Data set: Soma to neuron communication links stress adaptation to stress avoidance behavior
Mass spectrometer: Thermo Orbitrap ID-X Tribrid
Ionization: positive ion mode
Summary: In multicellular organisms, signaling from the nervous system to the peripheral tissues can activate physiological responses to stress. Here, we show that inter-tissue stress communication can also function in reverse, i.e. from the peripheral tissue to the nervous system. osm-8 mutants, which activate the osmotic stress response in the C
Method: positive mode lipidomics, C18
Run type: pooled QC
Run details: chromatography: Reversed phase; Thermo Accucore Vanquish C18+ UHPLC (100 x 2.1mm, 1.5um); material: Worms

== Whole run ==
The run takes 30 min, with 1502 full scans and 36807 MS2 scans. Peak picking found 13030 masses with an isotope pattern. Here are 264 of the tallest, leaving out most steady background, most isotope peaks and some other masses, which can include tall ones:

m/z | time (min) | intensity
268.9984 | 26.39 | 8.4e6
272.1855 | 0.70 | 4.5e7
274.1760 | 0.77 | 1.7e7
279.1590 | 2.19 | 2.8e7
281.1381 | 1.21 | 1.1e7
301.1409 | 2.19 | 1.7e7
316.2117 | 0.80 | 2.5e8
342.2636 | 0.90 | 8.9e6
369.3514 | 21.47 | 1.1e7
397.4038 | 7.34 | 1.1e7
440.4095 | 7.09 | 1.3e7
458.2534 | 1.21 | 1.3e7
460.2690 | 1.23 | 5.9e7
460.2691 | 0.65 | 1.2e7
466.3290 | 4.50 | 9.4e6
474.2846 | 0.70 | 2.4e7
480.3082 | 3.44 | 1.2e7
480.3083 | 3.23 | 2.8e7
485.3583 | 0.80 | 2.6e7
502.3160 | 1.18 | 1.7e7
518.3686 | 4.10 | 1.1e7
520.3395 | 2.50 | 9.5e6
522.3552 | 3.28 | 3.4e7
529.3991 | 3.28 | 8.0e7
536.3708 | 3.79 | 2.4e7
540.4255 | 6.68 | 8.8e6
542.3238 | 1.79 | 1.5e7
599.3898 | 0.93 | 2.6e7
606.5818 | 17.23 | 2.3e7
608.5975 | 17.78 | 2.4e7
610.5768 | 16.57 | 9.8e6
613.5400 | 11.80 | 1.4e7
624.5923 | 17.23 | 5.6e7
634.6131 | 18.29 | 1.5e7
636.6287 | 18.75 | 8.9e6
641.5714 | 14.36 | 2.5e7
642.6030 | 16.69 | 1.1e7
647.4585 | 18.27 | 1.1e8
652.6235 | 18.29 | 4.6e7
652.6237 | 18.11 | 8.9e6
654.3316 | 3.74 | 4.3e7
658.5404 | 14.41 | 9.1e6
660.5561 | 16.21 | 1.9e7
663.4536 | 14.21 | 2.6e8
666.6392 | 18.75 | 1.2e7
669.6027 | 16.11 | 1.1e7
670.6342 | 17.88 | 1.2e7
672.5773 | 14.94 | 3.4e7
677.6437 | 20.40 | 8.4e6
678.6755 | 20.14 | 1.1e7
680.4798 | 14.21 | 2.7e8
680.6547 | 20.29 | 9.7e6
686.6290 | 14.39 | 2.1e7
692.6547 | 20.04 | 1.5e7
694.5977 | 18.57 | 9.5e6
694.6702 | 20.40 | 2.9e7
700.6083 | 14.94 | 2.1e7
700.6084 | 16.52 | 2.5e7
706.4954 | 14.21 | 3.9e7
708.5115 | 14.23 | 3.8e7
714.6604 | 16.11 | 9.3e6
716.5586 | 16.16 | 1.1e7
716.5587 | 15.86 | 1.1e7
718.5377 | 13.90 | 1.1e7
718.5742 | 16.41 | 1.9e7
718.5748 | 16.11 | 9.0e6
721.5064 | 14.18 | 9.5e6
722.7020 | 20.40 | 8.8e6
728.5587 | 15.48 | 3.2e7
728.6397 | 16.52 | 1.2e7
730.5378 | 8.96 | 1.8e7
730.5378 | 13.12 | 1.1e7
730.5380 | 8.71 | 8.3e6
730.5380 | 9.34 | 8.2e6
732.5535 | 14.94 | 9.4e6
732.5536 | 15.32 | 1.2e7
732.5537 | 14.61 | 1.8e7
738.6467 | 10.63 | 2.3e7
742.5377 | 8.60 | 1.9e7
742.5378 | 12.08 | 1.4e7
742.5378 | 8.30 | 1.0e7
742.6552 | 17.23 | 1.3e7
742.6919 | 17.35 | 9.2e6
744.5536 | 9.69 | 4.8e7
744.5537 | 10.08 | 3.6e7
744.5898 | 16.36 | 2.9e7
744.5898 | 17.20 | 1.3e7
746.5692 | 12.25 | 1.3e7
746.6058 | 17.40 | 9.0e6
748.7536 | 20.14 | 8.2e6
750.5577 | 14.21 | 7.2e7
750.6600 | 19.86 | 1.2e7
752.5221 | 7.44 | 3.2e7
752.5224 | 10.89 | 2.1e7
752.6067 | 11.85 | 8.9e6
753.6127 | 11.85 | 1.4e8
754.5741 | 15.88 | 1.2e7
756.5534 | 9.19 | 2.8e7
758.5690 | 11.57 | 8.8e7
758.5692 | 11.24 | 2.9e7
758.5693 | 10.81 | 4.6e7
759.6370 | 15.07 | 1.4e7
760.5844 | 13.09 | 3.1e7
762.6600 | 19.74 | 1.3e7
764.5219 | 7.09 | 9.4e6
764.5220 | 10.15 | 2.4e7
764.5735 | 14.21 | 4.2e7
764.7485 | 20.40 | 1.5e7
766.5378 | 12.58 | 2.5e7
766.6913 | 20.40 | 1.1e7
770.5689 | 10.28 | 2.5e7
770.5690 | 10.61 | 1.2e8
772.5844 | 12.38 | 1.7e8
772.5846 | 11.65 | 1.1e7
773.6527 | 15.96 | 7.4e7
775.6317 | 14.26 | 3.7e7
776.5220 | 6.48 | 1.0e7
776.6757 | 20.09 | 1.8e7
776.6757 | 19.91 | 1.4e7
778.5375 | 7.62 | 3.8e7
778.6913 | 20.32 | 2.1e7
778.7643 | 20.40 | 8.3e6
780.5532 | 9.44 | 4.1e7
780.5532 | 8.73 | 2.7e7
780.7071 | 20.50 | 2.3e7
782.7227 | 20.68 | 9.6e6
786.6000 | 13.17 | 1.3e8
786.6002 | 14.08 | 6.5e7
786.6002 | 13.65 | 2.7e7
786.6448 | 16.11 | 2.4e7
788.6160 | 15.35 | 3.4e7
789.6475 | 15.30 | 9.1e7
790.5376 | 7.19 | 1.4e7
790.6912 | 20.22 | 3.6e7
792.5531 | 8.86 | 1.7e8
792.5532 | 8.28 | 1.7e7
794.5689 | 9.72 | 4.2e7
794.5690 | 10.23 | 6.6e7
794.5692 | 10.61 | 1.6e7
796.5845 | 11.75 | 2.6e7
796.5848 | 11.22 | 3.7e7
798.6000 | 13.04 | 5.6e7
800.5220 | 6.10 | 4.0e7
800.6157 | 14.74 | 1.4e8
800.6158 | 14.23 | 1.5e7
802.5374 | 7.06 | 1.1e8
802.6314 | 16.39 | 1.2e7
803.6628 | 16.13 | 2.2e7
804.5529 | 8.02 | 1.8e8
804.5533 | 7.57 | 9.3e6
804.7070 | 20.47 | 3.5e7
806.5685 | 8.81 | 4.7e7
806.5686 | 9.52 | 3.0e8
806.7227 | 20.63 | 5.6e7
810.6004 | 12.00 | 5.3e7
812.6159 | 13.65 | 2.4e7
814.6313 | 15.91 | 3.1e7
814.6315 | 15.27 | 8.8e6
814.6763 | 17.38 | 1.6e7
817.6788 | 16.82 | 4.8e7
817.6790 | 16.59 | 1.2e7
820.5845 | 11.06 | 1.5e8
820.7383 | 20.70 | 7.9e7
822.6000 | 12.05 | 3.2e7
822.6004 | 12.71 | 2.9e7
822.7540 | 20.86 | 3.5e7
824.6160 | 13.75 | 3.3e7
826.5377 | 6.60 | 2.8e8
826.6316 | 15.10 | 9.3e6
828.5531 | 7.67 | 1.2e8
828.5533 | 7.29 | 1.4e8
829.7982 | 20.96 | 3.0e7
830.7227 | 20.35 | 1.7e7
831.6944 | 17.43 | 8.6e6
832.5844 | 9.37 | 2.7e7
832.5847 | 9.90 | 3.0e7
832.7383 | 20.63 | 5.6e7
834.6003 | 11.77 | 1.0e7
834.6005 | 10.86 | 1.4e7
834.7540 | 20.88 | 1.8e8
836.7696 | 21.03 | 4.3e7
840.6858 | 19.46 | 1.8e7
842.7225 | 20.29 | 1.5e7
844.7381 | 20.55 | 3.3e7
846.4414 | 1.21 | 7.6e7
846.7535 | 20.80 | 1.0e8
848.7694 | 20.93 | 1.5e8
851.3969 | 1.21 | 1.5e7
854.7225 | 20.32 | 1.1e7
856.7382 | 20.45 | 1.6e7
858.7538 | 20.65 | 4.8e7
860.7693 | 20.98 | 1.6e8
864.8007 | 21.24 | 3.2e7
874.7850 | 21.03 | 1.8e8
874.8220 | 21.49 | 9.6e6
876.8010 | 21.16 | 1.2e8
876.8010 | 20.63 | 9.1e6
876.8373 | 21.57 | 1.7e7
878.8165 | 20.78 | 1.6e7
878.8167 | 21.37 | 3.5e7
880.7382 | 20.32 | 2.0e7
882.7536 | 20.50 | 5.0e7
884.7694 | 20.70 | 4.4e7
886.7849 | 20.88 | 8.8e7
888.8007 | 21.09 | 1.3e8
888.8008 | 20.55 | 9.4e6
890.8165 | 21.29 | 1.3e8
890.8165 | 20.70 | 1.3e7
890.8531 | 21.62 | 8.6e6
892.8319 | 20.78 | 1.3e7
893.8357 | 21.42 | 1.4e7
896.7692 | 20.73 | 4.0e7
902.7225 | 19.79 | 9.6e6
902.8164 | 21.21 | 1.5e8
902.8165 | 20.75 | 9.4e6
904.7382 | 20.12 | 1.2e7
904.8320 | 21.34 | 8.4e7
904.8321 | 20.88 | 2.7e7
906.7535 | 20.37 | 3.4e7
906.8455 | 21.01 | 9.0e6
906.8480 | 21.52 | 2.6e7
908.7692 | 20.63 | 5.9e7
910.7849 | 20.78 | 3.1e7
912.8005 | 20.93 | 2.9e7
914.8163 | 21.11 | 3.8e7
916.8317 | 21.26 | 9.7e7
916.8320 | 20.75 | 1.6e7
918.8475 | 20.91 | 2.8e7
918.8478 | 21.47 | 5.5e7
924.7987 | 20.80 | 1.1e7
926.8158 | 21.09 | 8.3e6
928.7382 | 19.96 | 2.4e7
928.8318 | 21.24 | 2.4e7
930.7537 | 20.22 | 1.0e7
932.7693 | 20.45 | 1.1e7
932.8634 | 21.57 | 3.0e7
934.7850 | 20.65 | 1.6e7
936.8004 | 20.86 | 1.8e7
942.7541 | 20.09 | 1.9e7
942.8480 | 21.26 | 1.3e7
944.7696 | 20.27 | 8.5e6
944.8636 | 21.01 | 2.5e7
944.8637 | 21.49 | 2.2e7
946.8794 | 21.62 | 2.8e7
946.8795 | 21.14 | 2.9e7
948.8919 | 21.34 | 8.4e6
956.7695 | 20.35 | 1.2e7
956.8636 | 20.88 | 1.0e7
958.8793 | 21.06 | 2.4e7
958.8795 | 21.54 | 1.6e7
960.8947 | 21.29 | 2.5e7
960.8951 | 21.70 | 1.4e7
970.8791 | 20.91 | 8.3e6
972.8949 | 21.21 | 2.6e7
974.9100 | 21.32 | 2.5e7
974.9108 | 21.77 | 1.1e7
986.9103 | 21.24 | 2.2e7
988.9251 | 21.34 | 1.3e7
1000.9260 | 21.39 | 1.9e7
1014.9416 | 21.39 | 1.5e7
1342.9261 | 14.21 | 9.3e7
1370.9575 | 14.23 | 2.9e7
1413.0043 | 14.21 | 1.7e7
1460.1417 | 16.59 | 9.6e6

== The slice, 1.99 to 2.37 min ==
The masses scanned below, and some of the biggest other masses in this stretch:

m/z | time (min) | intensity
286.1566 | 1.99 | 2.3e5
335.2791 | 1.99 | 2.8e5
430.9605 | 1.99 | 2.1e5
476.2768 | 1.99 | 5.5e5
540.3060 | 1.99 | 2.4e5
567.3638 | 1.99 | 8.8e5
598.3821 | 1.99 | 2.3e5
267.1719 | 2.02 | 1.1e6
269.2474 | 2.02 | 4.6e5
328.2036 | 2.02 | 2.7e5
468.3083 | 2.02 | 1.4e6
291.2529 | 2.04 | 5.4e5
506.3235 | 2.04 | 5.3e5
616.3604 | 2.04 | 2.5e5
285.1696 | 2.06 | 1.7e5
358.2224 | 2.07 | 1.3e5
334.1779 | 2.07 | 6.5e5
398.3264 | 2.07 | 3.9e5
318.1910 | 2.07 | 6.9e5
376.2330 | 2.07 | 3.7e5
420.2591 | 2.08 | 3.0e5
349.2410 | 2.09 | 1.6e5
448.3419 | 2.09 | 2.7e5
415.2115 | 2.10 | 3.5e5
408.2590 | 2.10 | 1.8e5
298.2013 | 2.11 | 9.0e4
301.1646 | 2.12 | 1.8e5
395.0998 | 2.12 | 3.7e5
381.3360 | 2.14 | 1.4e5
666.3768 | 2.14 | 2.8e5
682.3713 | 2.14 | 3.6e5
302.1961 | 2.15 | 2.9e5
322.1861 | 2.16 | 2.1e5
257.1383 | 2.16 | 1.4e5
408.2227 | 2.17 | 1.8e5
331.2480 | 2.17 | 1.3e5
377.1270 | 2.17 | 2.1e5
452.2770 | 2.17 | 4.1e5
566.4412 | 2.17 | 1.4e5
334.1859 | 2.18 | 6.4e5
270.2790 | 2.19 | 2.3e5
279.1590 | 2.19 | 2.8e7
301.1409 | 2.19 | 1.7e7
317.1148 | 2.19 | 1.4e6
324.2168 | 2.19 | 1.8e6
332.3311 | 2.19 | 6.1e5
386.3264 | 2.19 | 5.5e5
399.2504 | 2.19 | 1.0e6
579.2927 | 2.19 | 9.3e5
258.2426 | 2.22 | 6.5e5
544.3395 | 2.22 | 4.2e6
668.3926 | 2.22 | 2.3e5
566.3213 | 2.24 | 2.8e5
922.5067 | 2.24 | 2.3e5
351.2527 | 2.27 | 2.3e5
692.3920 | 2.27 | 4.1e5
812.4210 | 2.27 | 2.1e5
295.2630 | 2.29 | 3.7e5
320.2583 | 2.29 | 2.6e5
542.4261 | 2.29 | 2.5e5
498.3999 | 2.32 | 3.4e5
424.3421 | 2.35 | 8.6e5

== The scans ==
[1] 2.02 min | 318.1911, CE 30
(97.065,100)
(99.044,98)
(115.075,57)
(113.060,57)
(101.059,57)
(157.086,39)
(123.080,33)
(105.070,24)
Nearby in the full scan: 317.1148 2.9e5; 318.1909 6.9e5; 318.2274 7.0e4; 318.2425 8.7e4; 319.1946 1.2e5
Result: Best ion formula, uncertain: C15H28NO6+. (p = 0.87).
Peak assignments: m/z 97.065 C6H9O+; m/z 99.044 C5H7O2+; m/z 101.059 C5H9O2+; m/z 105.070 C8H9+; m/z 113.060 C6H9O2+; m/z 115.075 C6H11O2+; m/z 123.080 C8H11O+; m/z 157.086 C8H13O3+

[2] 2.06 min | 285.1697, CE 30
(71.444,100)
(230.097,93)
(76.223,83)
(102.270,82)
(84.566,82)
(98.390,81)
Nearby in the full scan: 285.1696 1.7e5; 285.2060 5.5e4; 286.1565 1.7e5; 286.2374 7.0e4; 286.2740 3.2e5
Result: Best ion formula, uncertain: C15H25O5+. A better scan would help confirm this. Some main peaks are unassigned, so the spectrum may be mixed.

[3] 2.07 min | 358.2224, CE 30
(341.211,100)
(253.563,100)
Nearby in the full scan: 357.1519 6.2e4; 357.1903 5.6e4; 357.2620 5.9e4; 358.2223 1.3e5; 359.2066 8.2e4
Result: Best ion formula, uncertain: C18H32NO6+. Another ion of the same compound would help confirm this. Some main peaks are unassigned, so the spectrum may be mixed. The spectrum may be mixed.

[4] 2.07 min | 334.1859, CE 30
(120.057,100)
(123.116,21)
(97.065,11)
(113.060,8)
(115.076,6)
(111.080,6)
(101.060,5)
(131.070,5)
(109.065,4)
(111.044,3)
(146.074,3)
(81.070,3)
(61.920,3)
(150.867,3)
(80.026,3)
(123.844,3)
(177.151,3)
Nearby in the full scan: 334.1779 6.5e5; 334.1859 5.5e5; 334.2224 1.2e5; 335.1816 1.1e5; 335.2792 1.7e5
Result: Best ion formula, uncertain: C15H28NO7+. A better scan would help confirm this. (p = 0.88) The spectrum may be mixed.
Peak assignments: m/z 97.065 C6H9O+; m/z 101.060 C5H9O2+; m/z 111.080 C7H11O+; m/z 113.060 C6H9O2+; m/z 115.076 C6H11O2+; m/z 120.057 C8H8O+•; m/z 123.116 C9H15+; m/z 131.070 C6H11O3+

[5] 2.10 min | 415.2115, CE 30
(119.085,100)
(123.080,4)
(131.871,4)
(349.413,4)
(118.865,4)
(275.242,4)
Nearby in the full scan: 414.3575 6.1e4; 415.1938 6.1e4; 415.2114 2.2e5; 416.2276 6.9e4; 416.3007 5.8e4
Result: Composition C24H31O6+; not identified further. (p = 0.91).
Ranked candidates: Schizandrin, COc1cc2c(c(OC)c1OC)-c1c(cc(OC)c(OC)c1OC)CC(C)(O)C(C)C2 as [M+H-H2O]+: 0.28; CCc1ccc(C2OC3COC(c4ccc(CC)cc4)OC3C(C(O)CO)O2)cc1 as [M+H]+: 0.04; not listed: 0.68
Peak assignments: m/z 119.085 C9H11+; m/z 123.080 C8H11O+

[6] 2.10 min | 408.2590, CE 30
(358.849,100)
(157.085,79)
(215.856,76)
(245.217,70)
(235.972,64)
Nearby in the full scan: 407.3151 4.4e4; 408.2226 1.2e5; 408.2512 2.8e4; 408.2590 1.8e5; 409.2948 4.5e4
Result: Best ion formula, uncertain: C19H38NO8+. A better scan would help confirm this. Some main peaks are unassigned, so the spectrum may be mixed.

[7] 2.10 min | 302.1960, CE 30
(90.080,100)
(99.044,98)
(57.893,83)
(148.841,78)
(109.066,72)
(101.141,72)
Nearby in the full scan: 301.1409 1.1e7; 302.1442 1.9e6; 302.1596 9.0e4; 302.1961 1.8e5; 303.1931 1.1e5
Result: Best ion formula, uncertain: C15H28NO5+. A better scan would help confirm this. The spectrum may be mixed.

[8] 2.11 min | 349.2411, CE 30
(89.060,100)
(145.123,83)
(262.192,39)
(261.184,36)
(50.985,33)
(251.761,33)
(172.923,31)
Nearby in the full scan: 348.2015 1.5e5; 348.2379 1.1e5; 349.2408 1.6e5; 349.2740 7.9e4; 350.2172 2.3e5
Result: Best ion formula, uncertain: C17H34NO6+. What was isolated is the M+1 isotope of that ion. (p = 0.81)

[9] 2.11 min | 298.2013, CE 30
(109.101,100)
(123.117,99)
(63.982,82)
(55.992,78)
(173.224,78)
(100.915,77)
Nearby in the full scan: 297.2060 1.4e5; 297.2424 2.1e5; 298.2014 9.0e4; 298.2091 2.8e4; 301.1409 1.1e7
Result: Best ion formula, uncertain: C16H28NO4+. Some main peaks are unassigned, so the spectrum may be mixed. The spectrum may be mixed.

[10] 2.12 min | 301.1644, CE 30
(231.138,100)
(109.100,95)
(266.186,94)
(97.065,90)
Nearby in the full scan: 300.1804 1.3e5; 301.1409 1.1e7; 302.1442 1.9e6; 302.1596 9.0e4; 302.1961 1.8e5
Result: Composition C15H25O6+; not identified further. Another ion of the same compound would help confirm this. The spectrum may be mixed.

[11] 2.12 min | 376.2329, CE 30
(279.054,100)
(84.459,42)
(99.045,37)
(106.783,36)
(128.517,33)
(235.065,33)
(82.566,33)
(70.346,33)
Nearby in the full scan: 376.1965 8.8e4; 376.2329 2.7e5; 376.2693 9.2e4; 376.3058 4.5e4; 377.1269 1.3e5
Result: Best ion formula, uncertain: C18H34NO7+. A better scan would help confirm this. Some main peaks are unassigned, so the spectrum may be mixed.

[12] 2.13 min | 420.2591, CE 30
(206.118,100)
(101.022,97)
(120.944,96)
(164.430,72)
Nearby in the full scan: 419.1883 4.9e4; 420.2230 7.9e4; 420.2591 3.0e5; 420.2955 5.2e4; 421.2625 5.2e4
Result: Best ion formula, uncertain: C20H38NO8+. A better scan would help confirm this.

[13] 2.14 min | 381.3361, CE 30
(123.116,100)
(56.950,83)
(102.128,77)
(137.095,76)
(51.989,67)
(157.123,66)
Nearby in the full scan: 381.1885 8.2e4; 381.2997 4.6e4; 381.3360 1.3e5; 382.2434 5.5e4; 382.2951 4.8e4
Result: Composition C24H45O3+; not identified further. A better scan would help confirm this. The spectrum may be mixed.

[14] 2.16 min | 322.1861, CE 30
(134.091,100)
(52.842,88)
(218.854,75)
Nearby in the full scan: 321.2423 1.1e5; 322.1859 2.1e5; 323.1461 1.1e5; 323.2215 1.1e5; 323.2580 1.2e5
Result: Best ion formula, uncertain: C14H28NO7+. A better scan would help confirm this. Some main peaks are unassigned, so the spectrum may be mixed.

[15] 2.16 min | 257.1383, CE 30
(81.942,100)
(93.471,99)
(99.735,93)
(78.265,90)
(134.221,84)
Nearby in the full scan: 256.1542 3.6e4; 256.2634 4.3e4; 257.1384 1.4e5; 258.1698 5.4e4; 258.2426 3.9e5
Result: Composition C13H21O5+; not identified further. Another ion of the same compound would help confirm this. Some main peaks are unassigned, so the spectrum may be mixed.

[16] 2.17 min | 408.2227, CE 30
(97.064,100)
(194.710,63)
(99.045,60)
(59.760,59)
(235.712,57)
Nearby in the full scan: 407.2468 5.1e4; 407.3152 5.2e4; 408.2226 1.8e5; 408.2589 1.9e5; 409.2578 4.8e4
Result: Best ion formula, uncertain: C18H34NO9+. Another ion of the same compound would help confirm this. Some main peaks are unassigned, so the spectrum may be mixed. The spectrum may be mixed.

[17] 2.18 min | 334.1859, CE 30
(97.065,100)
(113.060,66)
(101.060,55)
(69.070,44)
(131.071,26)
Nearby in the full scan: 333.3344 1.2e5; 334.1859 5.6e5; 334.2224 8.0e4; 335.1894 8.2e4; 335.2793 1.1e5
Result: Composition C15H28NO7+; not identified further. (p = 0.90).
Peak assignments: m/z 69.070 C5H9+; m/z 97.065 C6H9O+; m/z 101.060 C5H9O2+; m/z 113.060 C6H9O2+; m/z 131.071 C6H11O3+

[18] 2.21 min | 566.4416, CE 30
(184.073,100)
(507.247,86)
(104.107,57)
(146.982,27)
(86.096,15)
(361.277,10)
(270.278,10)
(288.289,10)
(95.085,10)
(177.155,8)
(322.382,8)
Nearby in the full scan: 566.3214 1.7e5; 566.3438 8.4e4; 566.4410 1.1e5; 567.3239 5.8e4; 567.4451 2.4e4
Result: Small ions: 104.107 C5H14NO+, 95.085 C7H11+, 86.096 C5H12N+. Commonly read as 104.107 (choline), though other structures fit. The spectrum may be mixed.

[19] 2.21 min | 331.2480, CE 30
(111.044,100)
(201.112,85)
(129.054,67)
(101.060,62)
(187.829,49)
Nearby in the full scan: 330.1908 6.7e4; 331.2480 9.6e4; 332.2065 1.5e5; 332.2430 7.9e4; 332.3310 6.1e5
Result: Best ion formula, uncertain: C18H35O5+. (p = 0.84).
Peak assignments: m/z 101.060 C5H9O2+; m/z 111.044 C6H7O2+; m/z 129.054 C6H9O3+; m/z 201.112 C10H17O4+

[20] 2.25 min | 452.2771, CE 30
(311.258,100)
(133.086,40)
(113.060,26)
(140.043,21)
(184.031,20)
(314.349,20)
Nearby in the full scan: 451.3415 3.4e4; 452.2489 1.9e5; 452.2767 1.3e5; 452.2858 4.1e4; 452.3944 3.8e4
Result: Likely formula C21H42NO7P ([M+H]+, ion C21H43NO7P+). (p = 0.75) The spectrum may be mixed.
Peak assignments: m/z 113.060 C6H9O2+; m/z 133.086 C6H13O3+; m/z 311.258 C19H35O3+

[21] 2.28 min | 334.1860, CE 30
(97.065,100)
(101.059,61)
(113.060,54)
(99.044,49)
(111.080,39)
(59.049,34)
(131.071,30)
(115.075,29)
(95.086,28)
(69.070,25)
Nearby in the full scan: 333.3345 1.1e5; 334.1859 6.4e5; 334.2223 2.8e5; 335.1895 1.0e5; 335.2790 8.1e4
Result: Composition C15H28NO7+; not identified further. (p = 0.97).
Peak assignments: m/z 59.049 C3H7O+; m/z 69.070 C5H9+; m/z 95.086 C7H11+; m/z 97.065 C6H9O+; m/z 99.044 C5H7O2+; m/z 101.059 C5H9O2+; m/z 111.080 C7H11O+; m/z 113.060 C6H9O2+; m/z 115.075 C6H11O2+; m/z 131.071 C6H11O3+

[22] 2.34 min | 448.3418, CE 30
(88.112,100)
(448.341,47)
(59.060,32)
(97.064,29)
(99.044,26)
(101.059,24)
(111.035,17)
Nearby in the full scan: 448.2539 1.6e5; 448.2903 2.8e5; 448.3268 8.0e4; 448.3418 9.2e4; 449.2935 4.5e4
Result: Composition C27H46NO4+; not identified further. A better scan would help confirm this. (p = 0.96) The spectrum may be mixed.
Peak assignments: m/z 88.112 C5H14N+; m/z 97.064 C6H9O+; m/z 99.044 C5H7O2+; m/z 101.059 C5H9O2+; m/z 448.341 precursor

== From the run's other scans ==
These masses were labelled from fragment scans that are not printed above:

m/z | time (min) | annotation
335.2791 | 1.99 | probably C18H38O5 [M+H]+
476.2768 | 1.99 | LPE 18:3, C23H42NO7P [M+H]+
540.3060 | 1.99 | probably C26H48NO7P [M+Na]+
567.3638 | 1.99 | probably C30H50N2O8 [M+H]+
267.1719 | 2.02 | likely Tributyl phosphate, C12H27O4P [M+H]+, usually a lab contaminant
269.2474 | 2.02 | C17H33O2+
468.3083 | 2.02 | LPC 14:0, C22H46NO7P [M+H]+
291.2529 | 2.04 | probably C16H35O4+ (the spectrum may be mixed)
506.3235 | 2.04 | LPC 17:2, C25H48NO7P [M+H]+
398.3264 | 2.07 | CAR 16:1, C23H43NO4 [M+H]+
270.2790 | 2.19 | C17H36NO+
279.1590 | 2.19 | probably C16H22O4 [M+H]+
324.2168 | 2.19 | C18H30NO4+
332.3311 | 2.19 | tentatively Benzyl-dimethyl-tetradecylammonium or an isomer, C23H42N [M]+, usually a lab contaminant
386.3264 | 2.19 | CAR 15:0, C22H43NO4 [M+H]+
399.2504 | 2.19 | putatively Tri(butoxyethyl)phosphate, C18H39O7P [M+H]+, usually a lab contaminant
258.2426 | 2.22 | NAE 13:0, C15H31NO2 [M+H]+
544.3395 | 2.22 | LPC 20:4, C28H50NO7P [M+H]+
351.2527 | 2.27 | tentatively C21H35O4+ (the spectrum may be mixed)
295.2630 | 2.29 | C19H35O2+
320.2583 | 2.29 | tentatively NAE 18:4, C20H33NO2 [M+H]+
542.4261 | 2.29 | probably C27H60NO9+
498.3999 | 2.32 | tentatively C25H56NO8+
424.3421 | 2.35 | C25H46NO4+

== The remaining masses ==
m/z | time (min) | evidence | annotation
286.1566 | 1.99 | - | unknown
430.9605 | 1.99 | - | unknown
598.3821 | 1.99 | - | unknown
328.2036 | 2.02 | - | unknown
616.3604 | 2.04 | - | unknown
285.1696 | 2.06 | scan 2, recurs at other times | tentatively C15H25O5+ (the spectrum may be mixed) (perhaps background, or a peak's tail)
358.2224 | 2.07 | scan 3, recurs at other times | tentatively C18H32NO6+ (the spectrum may be mixed) (perhaps background, or a peak's tail)
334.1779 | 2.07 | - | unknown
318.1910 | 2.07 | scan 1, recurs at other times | tentatively C15H28NO6+ (perhaps background, or a peak's tail)
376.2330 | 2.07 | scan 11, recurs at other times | tentatively C18H34NO7+ (the spectrum may be mixed) (perhaps background, or a peak's tail)
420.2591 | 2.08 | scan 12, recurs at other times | tentatively C20H38NO8+ (perhaps background, or a peak's tail)
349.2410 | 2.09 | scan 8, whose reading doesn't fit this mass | unknown
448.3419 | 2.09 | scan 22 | probably C27H46NO4+ (the spectrum may be mixed)
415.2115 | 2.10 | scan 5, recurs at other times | C24H31O6+ (perhaps background, or a peak's tail)
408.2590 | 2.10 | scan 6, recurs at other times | tentatively C19H38NO8+ (the spectrum may be mixed) (perhaps background, or a peak's tail)
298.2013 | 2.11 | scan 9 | tentatively C16H28NO4+ (the spectrum may be mixed)
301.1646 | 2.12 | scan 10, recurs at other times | probably C15H25O6+ (the spectrum may be mixed) (perhaps background, or a peak's tail)
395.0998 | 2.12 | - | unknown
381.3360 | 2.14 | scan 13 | probably C24H45O3+ (the spectrum may be mixed)
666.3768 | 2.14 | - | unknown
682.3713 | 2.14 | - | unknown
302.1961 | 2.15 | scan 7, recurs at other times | tentatively C15H28NO5+ (the spectrum may be mixed) (perhaps background, or a peak's tail)
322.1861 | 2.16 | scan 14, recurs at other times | tentatively C14H28NO7+ (the spectrum may be mixed) (perhaps background, or a peak's tail)
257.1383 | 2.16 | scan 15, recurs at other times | probably C13H21O5+ (the spectrum may be mixed) (perhaps background, or a peak's tail)
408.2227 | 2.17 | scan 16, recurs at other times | tentatively C18H34NO9+ (the spectrum may be mixed) (perhaps background, or a peak's tail)
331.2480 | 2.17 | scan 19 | tentatively C18H35O5+
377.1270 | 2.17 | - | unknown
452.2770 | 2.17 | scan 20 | probably C21H42NO7P [M+H]+ (the spectrum may be mixed)
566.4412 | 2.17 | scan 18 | unknown
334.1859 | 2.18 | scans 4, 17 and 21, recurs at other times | tentatively C15H28NO7+ (the spectrum may be mixed) (perhaps background, or a peak's tail)
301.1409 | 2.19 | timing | probably [M+Na]+ of the molecule that gives 279.1590 (C16H22O4)
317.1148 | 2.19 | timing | probably [M+K]+ of the molecule that gives 279.1590 (C16H22O4)
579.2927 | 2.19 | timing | probably [2M+Na]+ of the molecule that gives 279.1590 (C16H22O4)
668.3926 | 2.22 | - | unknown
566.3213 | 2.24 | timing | probably [M+Na]+ of the molecule that gives 544.3395 (LPC 20:4)
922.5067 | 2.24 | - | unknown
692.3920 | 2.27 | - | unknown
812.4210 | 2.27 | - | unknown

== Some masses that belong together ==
- At 2.19 min, 4 masses probably come from one molecule, C16H22O4: 279.1590 [M+H]+, 301.1409 [M+Na]+, 317.1148 [M+K]+ and 579.2927 [2M+Na]+.
- At 2.22 min, 2 masses probably come from one molecule, LPC 20:4 (C28H50NO7P): 544.3395 [M+H]+ and 566.3213 [M+Na]+.